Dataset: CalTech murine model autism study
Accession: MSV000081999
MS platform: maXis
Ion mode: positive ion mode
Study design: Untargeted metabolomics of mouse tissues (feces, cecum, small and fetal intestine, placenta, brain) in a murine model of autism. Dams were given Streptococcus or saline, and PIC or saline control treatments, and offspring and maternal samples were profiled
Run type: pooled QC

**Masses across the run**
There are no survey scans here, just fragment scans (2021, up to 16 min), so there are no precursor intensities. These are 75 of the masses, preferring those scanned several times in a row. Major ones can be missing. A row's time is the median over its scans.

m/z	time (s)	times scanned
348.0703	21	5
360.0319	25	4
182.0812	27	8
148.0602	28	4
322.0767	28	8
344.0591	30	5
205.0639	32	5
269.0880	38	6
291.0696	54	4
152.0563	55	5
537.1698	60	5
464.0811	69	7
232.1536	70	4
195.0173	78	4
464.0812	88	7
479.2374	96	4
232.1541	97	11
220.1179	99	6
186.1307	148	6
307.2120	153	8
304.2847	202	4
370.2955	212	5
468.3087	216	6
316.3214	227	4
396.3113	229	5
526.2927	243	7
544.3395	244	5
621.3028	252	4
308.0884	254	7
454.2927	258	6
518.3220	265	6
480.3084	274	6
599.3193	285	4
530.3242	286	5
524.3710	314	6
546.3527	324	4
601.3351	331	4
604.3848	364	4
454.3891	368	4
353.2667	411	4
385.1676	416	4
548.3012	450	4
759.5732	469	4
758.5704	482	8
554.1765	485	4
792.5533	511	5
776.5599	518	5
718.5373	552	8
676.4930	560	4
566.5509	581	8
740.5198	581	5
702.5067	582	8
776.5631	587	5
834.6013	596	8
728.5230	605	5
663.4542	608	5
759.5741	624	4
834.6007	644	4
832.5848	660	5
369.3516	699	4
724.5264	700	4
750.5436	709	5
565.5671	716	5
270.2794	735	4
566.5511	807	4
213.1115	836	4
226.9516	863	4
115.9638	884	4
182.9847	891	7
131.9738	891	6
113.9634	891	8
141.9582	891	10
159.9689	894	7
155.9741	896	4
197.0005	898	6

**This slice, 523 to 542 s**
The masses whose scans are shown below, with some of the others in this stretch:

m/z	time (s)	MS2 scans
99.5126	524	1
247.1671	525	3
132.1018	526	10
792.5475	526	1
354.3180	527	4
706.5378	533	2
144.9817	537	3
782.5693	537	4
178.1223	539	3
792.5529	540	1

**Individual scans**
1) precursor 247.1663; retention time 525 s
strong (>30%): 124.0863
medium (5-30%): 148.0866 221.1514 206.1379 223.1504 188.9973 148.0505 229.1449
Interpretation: Tentative composition C12H19N6+.
Fragment ions: m/z 124.0863 C6H10N3+ | m/z 148.0866 C8H10N3+ | m/z 221.1514 C10H17N6+

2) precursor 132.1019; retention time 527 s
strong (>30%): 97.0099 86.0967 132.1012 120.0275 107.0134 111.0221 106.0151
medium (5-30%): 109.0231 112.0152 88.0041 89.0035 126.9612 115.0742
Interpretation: C6H14NO2+; most likely C6H13NO2 as [M+H]+. No structure assigned. Some main peaks are unassigned, so the spectrum may be mixed.

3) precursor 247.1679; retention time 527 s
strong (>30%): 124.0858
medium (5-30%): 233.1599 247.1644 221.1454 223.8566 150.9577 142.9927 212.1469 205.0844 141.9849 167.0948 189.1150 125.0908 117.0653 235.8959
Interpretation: Tentative composition C16H23O2+. This scan alone may not settle the call. Some main peaks are unassigned, so the spectrum may be mixed.

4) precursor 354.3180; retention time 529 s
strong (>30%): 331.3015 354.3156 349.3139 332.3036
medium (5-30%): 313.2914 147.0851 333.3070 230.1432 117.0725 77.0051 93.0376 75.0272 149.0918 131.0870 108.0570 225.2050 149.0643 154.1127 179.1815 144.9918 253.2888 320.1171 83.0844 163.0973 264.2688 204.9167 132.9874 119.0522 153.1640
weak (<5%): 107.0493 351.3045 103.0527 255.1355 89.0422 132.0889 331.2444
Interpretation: Small ions: 153.1640 C11H21+, 149.0918 C5H13N2O3+. No confident formula. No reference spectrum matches.

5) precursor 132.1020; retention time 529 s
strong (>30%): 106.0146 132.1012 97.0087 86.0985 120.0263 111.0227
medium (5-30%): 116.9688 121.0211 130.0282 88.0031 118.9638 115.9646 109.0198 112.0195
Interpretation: Ion formula C6H14NO2+; adduct and structure open. Some main peaks are unassigned, so the spectrum may be mixed.

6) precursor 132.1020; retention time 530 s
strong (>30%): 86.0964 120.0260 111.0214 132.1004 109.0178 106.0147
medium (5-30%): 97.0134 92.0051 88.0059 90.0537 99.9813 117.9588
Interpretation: Tentative composition C6H14NO2+. Some main peaks are unassigned, so the spectrum may be mixed.

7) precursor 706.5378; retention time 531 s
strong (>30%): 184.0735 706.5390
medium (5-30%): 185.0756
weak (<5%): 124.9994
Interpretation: PC 30:0, C38H76NO8P, [M+H]+; phosphatidylcholine by its class-specific fragments.
Fragment ions: m/z 184.0735 C5H15NO4P+ | m/z 706.5390 C38H77NO8P+ (precursor)

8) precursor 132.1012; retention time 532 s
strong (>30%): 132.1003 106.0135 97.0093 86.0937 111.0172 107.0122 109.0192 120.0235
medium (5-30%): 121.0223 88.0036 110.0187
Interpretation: Ion formula C6H14NO2+; adduct and structure open. Some main peaks are unassigned, so the spectrum may be mixed.

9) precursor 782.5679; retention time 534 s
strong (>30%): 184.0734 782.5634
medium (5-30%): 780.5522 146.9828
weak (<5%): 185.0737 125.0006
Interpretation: Tentative composition C44H81NO8P+. Likely class: Glycerophospholipids.
Fragment ions: m/z 184.0734 C5H15NO4P+ | m/z 782.5634 C44H81NO8P+ (precursor)

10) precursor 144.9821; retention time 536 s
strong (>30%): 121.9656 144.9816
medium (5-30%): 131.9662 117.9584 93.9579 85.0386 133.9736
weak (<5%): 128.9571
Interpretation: Reads as inorganic or metal-containing ion.

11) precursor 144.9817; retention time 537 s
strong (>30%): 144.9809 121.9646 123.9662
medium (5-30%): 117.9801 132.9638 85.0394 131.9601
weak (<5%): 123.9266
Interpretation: Reads as inorganic or metal-containing ion.

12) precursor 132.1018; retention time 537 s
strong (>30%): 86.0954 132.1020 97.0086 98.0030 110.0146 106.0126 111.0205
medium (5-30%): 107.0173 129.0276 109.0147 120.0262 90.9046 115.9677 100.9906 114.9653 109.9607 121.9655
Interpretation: C6H14NO2+; most likely C6H13NO2 as [M+H]+. No structure assigned. Some main peaks are unassigned, so the spectrum may be mixed.

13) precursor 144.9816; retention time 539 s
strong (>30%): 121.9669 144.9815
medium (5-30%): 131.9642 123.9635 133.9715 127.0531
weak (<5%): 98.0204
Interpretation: Reads as inorganic or metal-containing ion.

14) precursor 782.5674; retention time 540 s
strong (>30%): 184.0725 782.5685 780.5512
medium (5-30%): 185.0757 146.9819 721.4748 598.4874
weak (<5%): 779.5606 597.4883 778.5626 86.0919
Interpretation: Tentative composition C44H81NO8P+. Likely class: Glycerophospholipids.
Fragment ions: m/z 184.0725 C5H15NO4P+ | m/z 597.4883 C39H65O4+ | m/z 782.5685 C44H81NO8P+ (precursor)

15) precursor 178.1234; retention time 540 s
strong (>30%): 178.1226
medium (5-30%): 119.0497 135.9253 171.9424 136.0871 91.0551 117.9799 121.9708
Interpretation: Ion formula C11H16NO+; adduct and structure open. This scan alone may not settle the call.

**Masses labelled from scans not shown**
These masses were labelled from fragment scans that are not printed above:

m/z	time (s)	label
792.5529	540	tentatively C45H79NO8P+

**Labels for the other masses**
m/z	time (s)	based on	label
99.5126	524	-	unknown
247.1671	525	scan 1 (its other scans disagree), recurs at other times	tentatively C12H19N6+ (perhaps background, or a peak's tail)
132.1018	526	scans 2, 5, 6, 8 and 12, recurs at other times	probably C6H13NO2 [M+H]+ (the spectrum may be mixed) (perhaps background, or a peak's tail)
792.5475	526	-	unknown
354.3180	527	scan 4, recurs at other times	unknown (perhaps background, or a peak's tail)
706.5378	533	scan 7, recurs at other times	PC 30:0, C38H76NO8P [M+H]+ (perhaps background, or a peak's tail)
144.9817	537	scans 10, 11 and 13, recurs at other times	probably an inorganic or metal-containing ion (perhaps background, or a peak's tail)
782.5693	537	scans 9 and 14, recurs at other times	tentatively C44H81NO8P+ (perhaps background, or a peak's tail)
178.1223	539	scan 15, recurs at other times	probably C11H16NO+ (perhaps background, or a peak's tail)